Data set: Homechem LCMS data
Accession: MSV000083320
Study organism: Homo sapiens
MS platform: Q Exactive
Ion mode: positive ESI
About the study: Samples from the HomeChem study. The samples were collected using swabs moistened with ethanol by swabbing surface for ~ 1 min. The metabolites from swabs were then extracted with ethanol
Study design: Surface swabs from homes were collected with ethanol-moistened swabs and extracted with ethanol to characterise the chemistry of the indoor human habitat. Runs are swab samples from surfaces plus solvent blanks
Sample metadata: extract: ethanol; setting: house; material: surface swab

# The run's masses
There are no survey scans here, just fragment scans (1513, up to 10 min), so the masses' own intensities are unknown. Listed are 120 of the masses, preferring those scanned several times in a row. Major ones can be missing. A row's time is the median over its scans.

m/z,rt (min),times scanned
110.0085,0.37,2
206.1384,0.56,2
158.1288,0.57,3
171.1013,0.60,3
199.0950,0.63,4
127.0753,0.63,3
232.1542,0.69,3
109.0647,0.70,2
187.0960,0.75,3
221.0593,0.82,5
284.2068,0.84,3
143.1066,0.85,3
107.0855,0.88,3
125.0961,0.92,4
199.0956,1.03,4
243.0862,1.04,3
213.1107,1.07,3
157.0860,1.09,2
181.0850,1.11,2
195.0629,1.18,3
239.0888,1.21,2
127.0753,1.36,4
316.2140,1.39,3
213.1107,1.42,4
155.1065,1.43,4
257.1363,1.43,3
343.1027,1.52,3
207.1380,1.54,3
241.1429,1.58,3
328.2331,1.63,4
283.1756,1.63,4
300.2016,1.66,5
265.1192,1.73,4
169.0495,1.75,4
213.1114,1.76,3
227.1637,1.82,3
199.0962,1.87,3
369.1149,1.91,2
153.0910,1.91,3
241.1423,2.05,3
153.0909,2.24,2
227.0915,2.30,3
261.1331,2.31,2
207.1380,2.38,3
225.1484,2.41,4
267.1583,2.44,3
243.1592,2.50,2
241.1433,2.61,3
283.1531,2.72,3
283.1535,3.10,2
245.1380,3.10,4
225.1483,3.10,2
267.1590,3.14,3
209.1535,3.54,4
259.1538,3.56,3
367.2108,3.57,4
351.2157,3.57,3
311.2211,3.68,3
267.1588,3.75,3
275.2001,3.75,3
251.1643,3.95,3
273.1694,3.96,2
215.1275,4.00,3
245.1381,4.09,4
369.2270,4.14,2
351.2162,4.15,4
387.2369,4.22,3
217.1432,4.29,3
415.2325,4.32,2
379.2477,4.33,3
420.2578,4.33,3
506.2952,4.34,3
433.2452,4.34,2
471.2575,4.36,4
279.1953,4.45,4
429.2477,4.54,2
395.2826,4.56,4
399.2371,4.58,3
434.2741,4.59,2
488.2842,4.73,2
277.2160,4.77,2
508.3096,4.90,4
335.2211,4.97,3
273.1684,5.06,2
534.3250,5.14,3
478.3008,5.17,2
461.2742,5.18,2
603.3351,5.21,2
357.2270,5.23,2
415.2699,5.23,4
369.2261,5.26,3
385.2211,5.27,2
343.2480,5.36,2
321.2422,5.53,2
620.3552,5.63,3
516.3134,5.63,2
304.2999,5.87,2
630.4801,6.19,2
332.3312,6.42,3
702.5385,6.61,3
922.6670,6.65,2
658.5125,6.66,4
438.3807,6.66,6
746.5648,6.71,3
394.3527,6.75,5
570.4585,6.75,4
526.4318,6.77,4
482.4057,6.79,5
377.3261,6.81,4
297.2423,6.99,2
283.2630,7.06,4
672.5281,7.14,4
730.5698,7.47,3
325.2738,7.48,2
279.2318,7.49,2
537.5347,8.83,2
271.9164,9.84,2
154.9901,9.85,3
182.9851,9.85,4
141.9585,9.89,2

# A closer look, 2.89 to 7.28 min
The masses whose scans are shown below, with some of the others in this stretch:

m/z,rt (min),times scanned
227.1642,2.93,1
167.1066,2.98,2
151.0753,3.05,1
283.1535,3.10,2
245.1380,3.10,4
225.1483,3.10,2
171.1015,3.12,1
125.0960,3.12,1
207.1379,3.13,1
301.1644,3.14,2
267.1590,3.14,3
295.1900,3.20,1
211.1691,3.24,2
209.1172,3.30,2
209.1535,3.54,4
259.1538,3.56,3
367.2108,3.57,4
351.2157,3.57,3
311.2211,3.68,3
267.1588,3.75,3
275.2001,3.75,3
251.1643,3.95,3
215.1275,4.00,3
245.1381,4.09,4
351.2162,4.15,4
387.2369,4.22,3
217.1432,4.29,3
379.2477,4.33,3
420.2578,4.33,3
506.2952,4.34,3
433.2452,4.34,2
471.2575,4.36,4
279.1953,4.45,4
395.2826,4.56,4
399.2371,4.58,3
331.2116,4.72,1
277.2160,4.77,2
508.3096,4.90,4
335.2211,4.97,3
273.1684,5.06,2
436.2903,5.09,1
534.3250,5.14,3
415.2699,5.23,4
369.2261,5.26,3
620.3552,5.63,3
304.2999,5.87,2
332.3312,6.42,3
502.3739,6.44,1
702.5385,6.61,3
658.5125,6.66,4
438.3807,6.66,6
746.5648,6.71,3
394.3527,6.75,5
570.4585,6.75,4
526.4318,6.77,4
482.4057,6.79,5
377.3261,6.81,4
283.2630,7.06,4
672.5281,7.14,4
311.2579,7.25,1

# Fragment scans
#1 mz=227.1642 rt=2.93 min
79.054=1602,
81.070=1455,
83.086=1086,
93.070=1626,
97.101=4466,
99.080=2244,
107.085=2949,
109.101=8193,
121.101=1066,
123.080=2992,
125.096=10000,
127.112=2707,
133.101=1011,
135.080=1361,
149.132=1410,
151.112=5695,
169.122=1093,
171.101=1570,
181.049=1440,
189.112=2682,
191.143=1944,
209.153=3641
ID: The ion is C13H23O3+.
Peak formulas, by exact mass:
  209.153: C13H21O2+
  191.143: C13H19O+
  171.101: C9H15O3+
  169.122: C10H17O2+
  151.112: C10H15O+
  149.132: C11H17+
  133.101: C10H13+
  127.112: C8H15O+
  123.080: C8H11O+
  121.101: C9H13+
  109.101: C8H13+
  107.085: C8H11+
  99.080: C6H11O+
  97.101: C7H13+
  93.070: C7H9+
  83.086: C6H11+
  81.070: C6H9+
  79.054: C6H7+

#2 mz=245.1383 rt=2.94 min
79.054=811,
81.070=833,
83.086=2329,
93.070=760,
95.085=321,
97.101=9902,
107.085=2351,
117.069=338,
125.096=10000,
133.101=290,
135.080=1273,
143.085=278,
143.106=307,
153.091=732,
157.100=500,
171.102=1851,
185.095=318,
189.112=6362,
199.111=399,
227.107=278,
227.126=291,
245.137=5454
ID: The ion is C12H21O5+.
Peak formulas, by exact mass:
  245.137: C12H21O5+ precursor
  189.112: C9H17O4+
  171.102: C9H15O3+
  153.091: C9H13O2+
  107.085: C8H11+
  97.101: C7H13+
  93.070: C7H9+
  83.086: C6H11+
  81.070: C6H9+
  79.054: C6H7+

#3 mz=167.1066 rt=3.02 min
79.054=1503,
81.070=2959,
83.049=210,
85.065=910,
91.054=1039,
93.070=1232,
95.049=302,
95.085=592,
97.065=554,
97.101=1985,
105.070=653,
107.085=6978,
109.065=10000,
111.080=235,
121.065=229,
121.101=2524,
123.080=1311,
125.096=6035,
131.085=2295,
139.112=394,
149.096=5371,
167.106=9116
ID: The ion is C10H15O2+.
Peak formulas, by exact mass:
  167.106: C10H15O2+ precursor
  149.096: C10H13O+
  131.085: C10H11+
  123.080: C8H11O+
  121.101: C9H13+
  109.065: C7H9O+
  107.085: C8H11+
  105.070: C8H9+
  97.101: C7H13+
  97.065: C6H9O+
  95.085: C7H11+
  93.070: C7H9+
  91.054: C7H7+
  85.065: C5H9O+
  81.070: C6H9+
  79.054: C6H7+

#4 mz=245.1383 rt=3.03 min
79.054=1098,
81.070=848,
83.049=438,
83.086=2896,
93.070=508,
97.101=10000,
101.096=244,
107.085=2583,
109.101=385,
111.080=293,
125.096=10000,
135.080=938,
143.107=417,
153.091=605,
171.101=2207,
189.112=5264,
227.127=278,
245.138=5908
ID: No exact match. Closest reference: Diethyl 2-methyl-3-oxosuccinate, CCOC(=O)C(=O)C(C)C(=O)OCC ([M+H]+ 203.0914), shifted by +42.0470 (+C3H6). That gives C12H20O5 ([M+H]+). The link is tentative.
Peak formulas, by exact mass:
  245.138: C12H21O5+ precursor
  189.112: C9H17O4+
  171.101: C9H15O3+
  153.091: C9H13O2+
  111.080: C7H11O+
  109.101: C8H13+
  107.085: C8H11+
  101.096: C6H13O+
  97.101: C7H13+
  93.070: C7H9+
  83.086: C6H11+
  81.070: C6H9+
  79.054: C6H7+

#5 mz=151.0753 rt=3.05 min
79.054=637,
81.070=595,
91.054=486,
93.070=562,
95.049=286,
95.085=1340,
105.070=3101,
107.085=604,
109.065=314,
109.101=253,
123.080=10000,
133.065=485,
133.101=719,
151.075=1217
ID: The ion is C9H11O2+.
Peak formulas, by exact mass:
  151.075: C9H11O2+ precursor
  133.065: C9H9O+
  123.080: C8H11O+
  107.085: C8H11+
  105.070: C8H9+
  95.085: C7H11+
  93.070: C7H9+
  91.054: C7H7+
  81.070: C6H9+
  79.054: C6H7+

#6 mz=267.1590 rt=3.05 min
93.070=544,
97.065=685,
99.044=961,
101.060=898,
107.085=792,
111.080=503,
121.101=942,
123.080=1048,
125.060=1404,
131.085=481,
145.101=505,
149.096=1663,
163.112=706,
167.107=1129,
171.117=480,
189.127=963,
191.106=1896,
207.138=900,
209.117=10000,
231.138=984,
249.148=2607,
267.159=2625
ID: The ion is C15H23O4+.
Peak formulas, by exact mass:
  267.159: C15H23O4+ precursor
  249.148: C15H21O3+
  231.138: C15H19O2+
  209.117: C12H17O3+
  207.138: C13H19O2+
  191.106: C12H15O2+
  189.127: C13H17O+
  171.117: C13H15+
  167.107: C10H15O2+
  163.112: C11H15O+
  149.096: C10H13O+
  145.101: C11H13+
  131.085: C10H11+
  125.060: C7H9O2+
  123.080: C8H11O+
  121.101: C9H13+
  111.080: C7H11O+
  107.085: C8H11+
  101.060: C5H9O2+
  99.044: C5H7O2+
  97.065: C6H9O+
  93.070: C7H9+

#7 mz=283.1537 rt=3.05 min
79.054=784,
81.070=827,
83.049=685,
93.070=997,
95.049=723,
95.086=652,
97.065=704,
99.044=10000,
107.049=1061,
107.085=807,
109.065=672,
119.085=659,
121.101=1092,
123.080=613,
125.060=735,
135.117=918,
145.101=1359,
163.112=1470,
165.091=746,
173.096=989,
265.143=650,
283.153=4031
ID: The ion is C15H23O5+.
Peak formulas, by exact mass:
  283.153: C15H23O5+ precursor
  265.143: C15H21O4+
  173.096: C12H13O+
  165.091: C10H13O2+
  163.112: C11H15O+
  145.101: C11H13+
  135.117: C10H15+
  125.060: C7H9O2+
  123.080: C8H11O+
  121.101: C9H13+
  119.085: C9H11+
  109.065: C7H9O+
  107.085: C8H11+
  107.049: C7H7O+
  99.044: C5H7O2+
  97.065: C6H9O+
  95.086: C7H11+
  95.049: C6H7O+
  93.070: C7H9+
  83.049: C5H7O+
  81.070: C6H9+
  79.054: C6H7+

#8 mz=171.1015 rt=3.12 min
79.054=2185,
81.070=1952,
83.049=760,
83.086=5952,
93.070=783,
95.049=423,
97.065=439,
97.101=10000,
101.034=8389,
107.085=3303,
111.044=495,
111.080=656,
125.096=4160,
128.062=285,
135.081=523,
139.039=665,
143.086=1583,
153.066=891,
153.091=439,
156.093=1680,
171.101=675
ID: The ion is C9H15O3+.
Peak formulas, by exact mass:
  171.101: C9H15O3+ precursor
  153.091: C9H13O2+
  111.080: C7H11O+
  111.044: C6H7O2+
  107.085: C8H11+
  97.101: C7H13+
  97.065: C6H9O+
  95.049: C6H7O+
  93.070: C7H9+
  83.086: C6H11+
  83.049: C5H7O+
  81.070: C6H9+
  79.054: C6H7+

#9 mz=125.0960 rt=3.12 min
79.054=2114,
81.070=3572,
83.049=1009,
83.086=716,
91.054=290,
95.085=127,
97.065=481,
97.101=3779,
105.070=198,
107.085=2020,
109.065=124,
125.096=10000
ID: The ion is C8H13O+.
Peak formulas, by exact mass:
  107.085: C8H11+
  97.101: C7H13+
  97.065: C6H9O+
  91.054: C7H7+
  83.086: C6H11+
  83.049: C5H7O+
  81.070: C6H9+
  79.054: C6H7+

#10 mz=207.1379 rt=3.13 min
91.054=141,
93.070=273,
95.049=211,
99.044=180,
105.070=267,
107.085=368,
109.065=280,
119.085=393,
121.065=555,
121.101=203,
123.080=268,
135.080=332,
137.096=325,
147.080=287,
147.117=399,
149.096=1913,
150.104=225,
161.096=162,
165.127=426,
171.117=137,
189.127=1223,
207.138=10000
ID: The ion is C13H19O2+.
Peak formulas, by exact mass:
  207.138: C13H19O2+ precursor
  189.127: C13H17O+
  171.117: C13H15+
  165.127: C11H17O+
  161.096: C11H13O+
  150.104: C10H14O+•
  149.096: C10H13O+
  147.117: C11H15+
  147.080: C10H11O+
  137.096: C9H13O+
  123.080: C8H11O+
  121.101: C9H13+
  121.065: C8H9O+
  119.085: C9H11+
  109.065: C7H9O+
  107.085: C8H11+
  105.070: C8H9+
  99.044: C5H7O2+
  95.049: C6H7O+
  93.070: C7H9+
  91.054: C7H7+

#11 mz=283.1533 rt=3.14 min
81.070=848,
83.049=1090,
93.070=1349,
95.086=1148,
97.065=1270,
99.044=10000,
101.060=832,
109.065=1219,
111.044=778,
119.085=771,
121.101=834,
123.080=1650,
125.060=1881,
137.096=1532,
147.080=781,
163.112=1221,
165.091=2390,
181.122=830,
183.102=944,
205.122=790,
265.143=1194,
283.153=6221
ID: The ion is C15H23O5+.
Peak formulas, by exact mass:
  283.153: C15H23O5+ precursor
  265.143: C15H21O4+
  205.122: C13H17O2+
  183.102: C10H15O3+
  181.122: C11H17O2+
  165.091: C10H13O2+
  163.112: C11H15O+
  147.080: C10H11O+
  137.096: C9H13O+
  125.060: C7H9O2+
  123.080: C8H11O+
  121.101: C9H13+
  119.085: C9H11+
  111.044: C6H7O2+
  109.065: C7H9O+
  101.060: C5H9O2+
  99.044: C5H7O2+
  97.065: C6H9O+
  95.086: C7H11+
  93.070: C7H9+
  83.049: C5H7O+
  81.070: C6H9+

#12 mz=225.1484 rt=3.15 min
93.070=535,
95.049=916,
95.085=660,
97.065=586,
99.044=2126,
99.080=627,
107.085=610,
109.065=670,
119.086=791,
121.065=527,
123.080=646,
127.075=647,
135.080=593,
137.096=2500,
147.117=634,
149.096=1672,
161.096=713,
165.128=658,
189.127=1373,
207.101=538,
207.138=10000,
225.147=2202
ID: C13H21O3+; most likely C13H20O3 as [M+H]+. No structure assigned.
Peak formulas, by exact mass:
  225.147: C13H21O3+ precursor
  207.138: C13H19O2+
  189.127: C13H17O+
  165.128: C11H17O+
  161.096: C11H13O+
  149.096: C10H13O+
  147.117: C11H15+
  137.096: C9H13O+
  127.075: C7H11O2+
  123.080: C8H11O+
  121.065: C8H9O+
  119.086: C9H11+
  109.065: C7H9O+
  107.085: C8H11+
  99.080: C6H11O+
  99.044: C5H7O2+
  97.065: C6H9O+
  95.085: C7H11+
  95.049: C6H7O+
  93.070: C7H9+

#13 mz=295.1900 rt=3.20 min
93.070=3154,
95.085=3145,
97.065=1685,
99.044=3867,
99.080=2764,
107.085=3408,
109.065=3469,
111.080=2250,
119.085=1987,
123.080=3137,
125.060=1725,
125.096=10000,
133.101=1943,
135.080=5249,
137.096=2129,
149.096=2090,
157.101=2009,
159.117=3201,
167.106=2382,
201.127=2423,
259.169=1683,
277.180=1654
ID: C17H27O4+; most likely C17H26O4 as [M+H]+. No structure assigned.
Peak formulas, by exact mass:
  277.180: C17H25O3+
  259.169: C17H23O2+
  201.127: C14H17O+
  167.106: C10H15O2+
  159.117: C12H15+
  157.101: C12H13+
  149.096: C10H13O+
  137.096: C9H13O+
  133.101: C10H13+
  125.060: C7H9O2+
  123.080: C8H11O+
  119.085: C9H11+
  111.080: C7H11O+
  109.065: C7H9O+
  107.085: C8H11+
  99.080: C6H11O+
  99.044: C5H7O2+
  97.065: C6H9O+
  95.085: C7H11+
  93.070: C7H9+

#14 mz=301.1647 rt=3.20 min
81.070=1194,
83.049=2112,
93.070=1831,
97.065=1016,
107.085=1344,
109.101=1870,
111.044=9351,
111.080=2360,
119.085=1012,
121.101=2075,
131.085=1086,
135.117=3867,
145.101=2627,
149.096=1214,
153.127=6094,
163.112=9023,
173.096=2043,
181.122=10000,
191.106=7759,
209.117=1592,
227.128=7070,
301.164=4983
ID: Tentative composition C15H25O6+.
Peak formulas, by exact mass:
  301.164: C15H25O6+ precursor
  227.128: C12H19O4+
  209.117: C12H17O3+
  191.106: C12H15O2+
  181.122: C11H17O2+
  173.096: C12H13O+
  163.112: C11H15O+
  153.127: C10H17O+
  149.096: C10H13O+
  145.101: C11H13+
  135.117: C10H15+
  131.085: C10H11+
  121.101: C9H13+
  119.085: C9H11+
  111.080: C7H11O+
  111.044: C6H7O2+
  109.101: C8H13+
  107.085: C8H11+
  97.065: C6H9O+
  93.070: C7H9+
  83.049: C5H7O+
  81.070: C6H9+

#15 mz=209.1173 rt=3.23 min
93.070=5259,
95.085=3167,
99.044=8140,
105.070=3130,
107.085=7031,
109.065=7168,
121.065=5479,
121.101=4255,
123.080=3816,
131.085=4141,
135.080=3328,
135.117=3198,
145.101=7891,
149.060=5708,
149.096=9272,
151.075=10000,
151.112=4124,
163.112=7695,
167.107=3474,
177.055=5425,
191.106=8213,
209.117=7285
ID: The ion is C12H17O3+.
Peak formulas, by exact mass:
  209.117: C12H17O3+ precursor
  191.106: C12H15O2+
  167.107: C10H15O2+
  163.112: C11H15O+
  151.112: C10H15O+
  151.075: C9H11O2+
  149.096: C10H13O+
  149.060: C9H9O2+
  145.101: C11H13+
  135.117: C10H15+
  131.085: C10H11+
  123.080: C8H11O+
  121.101: C9H13+
  121.065: C8H9O+
  109.065: C7H9O+
  107.085: C8H11+
  105.070: C8H9+
  99.044: C5H7O2+
  95.085: C7H11+
  93.070: C7H9+

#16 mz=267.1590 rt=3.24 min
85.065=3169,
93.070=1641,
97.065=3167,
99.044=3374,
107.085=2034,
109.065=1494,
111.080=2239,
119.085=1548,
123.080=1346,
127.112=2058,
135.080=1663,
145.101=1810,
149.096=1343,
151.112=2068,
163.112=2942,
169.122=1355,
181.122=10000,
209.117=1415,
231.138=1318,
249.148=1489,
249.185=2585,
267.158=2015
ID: The ion is C15H23O4+.
Peak formulas, by exact mass:
  267.158: C15H23O4+ precursor
  249.148: C15H21O3+
  231.138: C15H19O2+
  209.117: C12H17O3+
  181.122: C11H17O2+
  169.122: C10H17O2+
  163.112: C11H15O+
  151.112: C10H15O+
  149.096: C10H13O+
  145.101: C11H13+
  127.112: C8H15O+
  123.080: C8H11O+
  119.085: C9H11+
  111.080: C7H11O+
  109.065: C7H9O+
  107.085: C8H11+
  99.044: C5H7O2+
  97.065: C6H9O+
  93.070: C7H9+
  85.065: C5H9O+

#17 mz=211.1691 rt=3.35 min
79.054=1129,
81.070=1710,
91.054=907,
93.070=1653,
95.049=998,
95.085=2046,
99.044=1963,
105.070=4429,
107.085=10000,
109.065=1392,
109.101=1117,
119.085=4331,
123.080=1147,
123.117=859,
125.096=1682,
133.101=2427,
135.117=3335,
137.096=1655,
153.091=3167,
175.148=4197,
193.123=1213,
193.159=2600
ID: C13H23O2+; most likely C13H22O2 as [M+H]+. No structure assigned.
Ranked candidates for C13H22O2 [M+H]+:
  CC(=O)CCC=C(C)CCC(=O)C(C)C (in silico), p=9%
  C=C1CCC(O)C(C)(C)C1CCC(C)=O, p=7%
  4-(4-hydroxy-2,6,6-trimethylcyclohexen-1-yl)butan-2-one, CC(=O)CCC1=C(C)CC(O)CC1(C)C, p=4%
  something else, p=80%
Peak formulas, by exact mass:
  193.159: C13H21O+
  175.148: C13H19+
  153.091: C9H13O2+
  137.096: C9H13O+
  135.117: C10H15+
  133.101: C10H13+
  123.117: C9H15+
  123.080: C8H11O+
  109.101: C8H13+
  109.065: C7H9O+
  107.085: C8H11+
  105.070: C8H9+
  99.044: C5H7O2+
  95.085: C7H11+
  95.049: C6H7O+
  93.070: C7H9+
  91.054: C7H7+
  81.070: C6H9+
  79.054: C6H7+

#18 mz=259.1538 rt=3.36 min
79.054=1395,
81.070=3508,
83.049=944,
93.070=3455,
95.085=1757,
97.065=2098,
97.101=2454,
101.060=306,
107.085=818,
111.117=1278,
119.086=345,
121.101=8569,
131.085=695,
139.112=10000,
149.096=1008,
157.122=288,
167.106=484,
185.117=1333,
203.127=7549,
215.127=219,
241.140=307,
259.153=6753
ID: Tentative composition C13H23O5+.
Ranked candidates for C13H22O5 [M+H]+:
  10-(oxiran-2-ylmethoxy)-10-oxodecanoic acid, O=C(O)CCCCCCCCC(=O)OCC1CO1, p=25%
  something else, p=75%
Peak formulas, by exact mass:
  259.153: C13H23O5+ precursor
  203.127: C10H19O4+
  185.117: C10H17O3+
  167.106: C10H15O2+
  149.096: C10H13O+
  139.112: C9H15O+
  131.085: C10H11+
  121.101: C9H13+
  111.117: C8H15+
  107.085: C8H11+
  97.101: C7H13+
  97.065: C6H9O+
  95.085: C7H11+
  93.070: C7H9+
  83.049: C5H7O+
  81.070: C6H9+
  79.054: C6H7+

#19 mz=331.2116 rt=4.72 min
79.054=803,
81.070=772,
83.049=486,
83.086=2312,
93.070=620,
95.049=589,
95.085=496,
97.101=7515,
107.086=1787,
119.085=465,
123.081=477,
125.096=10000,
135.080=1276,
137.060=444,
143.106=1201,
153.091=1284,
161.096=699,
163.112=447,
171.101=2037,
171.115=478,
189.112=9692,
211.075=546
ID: C17H31O6+; most likely C17H30O6 as [M+H]+. No structure assigned.
Ranked candidates for C17H30O6 [M+H]+:
  O=C(O)CCCCCCCOC(=O)CCCCCCCC(=O)O (in silico), p=10%
  something else, p=90%
Peak formulas, by exact mass:
  189.112: C9H17O4+
  171.101: C9H15O3+
  163.112: C11H15O+
  161.096: C11H13O+
  153.091: C9H13O2+
  143.106: C8H15O2+
  137.060: C8H9O2+
  123.081: C8H11O+
  119.085: C9H11+
  107.086: C8H11+
  97.101: C7H13+
  95.085: C7H11+
  95.049: C6H7O+
  93.070: C7H9+
  83.086: C6H11+
  83.049: C5H7O+
  81.070: C6H9+
  79.054: C6H7+

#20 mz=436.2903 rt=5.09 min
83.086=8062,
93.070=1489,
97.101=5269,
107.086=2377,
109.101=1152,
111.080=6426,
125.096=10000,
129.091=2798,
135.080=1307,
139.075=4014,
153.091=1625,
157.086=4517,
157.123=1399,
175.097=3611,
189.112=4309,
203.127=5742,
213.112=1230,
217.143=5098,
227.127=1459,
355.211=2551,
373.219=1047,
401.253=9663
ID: The ion is C21H42NO8+. Class: Fatty Acyls.
Peak formulas, by exact mass:
  401.253: C21H37O7+
  355.211: C19H31O6+
  227.127: C12H19O4+
  217.143: C11H21O4+
  213.112: C11H17O4+
  203.127: C10H19O4+
  189.112: C9H17O4+
  175.097: C8H15O4+
  157.123: C9H17O2+
  157.086: C8H13O3+
  153.091: C9H13O2+
  139.075: C8H11O2+
  129.091: C7H13O2+
  111.080: C7H11O+
  109.101: C8H13+
  107.086: C8H11+
  97.101: C7H13+
  93.070: C7H9+
  83.086: C6H11+

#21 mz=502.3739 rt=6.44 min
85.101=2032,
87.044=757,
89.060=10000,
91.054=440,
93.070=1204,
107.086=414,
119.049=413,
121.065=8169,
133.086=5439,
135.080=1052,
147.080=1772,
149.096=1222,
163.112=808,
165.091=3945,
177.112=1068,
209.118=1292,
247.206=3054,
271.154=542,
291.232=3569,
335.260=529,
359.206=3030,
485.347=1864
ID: The ion is C27H52NO7+.
Peak formulas, by exact mass:
  485.347: C27H49O7+
  359.206: C18H31O7+
  271.154: C14H23O5+
  247.206: C17H27O+
  209.118: C12H17O3+
  165.091: C10H13O2+
  163.112: C11H15O+
  149.096: C10H13O+
  147.080: C10H11O+
  121.065: C8H9O+
  119.049: C8H7O+
  107.086: C8H11+
  93.070: C7H9+
  91.054: C7H7+
  87.044: C4H7O2+
  85.101: C6H13+

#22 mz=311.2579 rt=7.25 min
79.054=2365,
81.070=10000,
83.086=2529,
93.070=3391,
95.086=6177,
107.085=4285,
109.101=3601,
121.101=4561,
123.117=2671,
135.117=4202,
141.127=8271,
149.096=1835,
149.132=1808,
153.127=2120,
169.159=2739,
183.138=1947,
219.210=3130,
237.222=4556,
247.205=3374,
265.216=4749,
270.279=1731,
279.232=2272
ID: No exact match. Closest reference: FA 18:2 ethyl ester ([M+H]+ 309.2788), shifted by +1.9793 (+O -CH2). Likely C19H34O3, observed as [M+H]+. The scaffold is a hypothesis.
Peak formulas, by exact mass:
  265.216: C17H29O2+
  247.205: C17H27O+
  219.210: C16H27+
  183.138: C11H19O2+
  153.127: C10H17O+
  149.132: C11H17+
  149.096: C10H13O+
  135.117: C10H15+
  123.117: C9H15+
  121.101: C9H13+
  109.101: C8H13+
  107.085: C8H11+
  95.086: C7H11+
  93.070: C7H9+
  83.086: C6H11+
  81.070: C6H9+
  79.054: C6H7+

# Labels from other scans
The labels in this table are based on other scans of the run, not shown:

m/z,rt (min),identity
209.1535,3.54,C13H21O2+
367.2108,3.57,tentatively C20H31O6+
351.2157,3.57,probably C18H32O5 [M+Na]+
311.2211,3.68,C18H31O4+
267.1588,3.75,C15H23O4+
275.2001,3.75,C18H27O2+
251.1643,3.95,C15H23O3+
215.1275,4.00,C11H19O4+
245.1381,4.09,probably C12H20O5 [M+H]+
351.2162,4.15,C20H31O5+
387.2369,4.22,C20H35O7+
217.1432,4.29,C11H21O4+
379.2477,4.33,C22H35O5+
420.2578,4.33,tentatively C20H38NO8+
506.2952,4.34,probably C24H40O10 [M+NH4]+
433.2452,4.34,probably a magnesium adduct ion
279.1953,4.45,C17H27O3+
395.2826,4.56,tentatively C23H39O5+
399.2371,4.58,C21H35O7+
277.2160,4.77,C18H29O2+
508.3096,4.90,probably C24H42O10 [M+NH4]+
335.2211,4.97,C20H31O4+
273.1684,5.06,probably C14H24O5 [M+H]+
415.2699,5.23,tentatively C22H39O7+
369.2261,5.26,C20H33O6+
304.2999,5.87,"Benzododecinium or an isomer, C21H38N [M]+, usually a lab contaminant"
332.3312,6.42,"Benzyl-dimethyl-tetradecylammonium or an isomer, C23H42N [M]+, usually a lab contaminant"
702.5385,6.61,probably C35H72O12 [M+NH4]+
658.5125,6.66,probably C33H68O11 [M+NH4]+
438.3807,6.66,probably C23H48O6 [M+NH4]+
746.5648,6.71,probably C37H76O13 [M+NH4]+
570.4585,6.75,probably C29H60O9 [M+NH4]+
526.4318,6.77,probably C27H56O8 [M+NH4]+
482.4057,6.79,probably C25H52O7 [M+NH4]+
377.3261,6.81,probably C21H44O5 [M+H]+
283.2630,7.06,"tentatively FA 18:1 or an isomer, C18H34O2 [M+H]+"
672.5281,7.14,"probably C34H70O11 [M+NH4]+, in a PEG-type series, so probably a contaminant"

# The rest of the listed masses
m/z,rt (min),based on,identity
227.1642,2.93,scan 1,C13H23O3+
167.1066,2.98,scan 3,C10H15O2+
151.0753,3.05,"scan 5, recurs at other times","C9H11O2+ (perhaps background, or a peak's tail)"
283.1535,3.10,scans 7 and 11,C15H23O5+
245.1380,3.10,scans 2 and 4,probably C12H20O5 [M+H]+
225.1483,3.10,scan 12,probably C13H20O3 [M+H]+
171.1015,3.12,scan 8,C9H15O3+
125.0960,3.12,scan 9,C8H13O+
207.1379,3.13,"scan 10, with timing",probably [M+H-H2O]+ of the molecule that gives 225.1483 (C13H20O3)
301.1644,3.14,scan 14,tentatively C15H25O6+
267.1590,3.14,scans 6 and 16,C15H23O4+
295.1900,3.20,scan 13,probably C17H26O4 [M+H]+
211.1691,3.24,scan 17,probably C13H22O2 [M+H]+
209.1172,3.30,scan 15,C12H17O3+
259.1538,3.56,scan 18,tentatively C13H23O5+
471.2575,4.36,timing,probably [M+H-H2O]+ of the molecule that gives 506.2952 (C24H40O10)
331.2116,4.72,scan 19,probably C17H30O6 [M+H]+
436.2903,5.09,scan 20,C21H42NO8+
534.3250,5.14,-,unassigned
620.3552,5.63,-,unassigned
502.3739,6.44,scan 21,"C27H52NO7+, in a PEG-type series, so probably a contaminant"
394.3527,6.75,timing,probably [M+NH4]+ of the molecule that gives 377.3261 (C21H44O5)
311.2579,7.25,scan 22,probably C19H34O3 [M+H]+

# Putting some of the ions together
- At 3.10 min, 2 masses probably come from one molecule, C13H20O3: 225.1483 [M+H]+ and 207.1379 [M+H-H2O]+.
- At 4.34 min, 2 masses probably come from one molecule, C24H40O10: 506.2952 [M+NH4]+ and 471.2575 [M+H-H2O]+.
- At 6.81 min, 2 masses probably come from one molecule, C21H44O5: 377.3261 [M+H]+ and 394.3527 [M+NH4]+.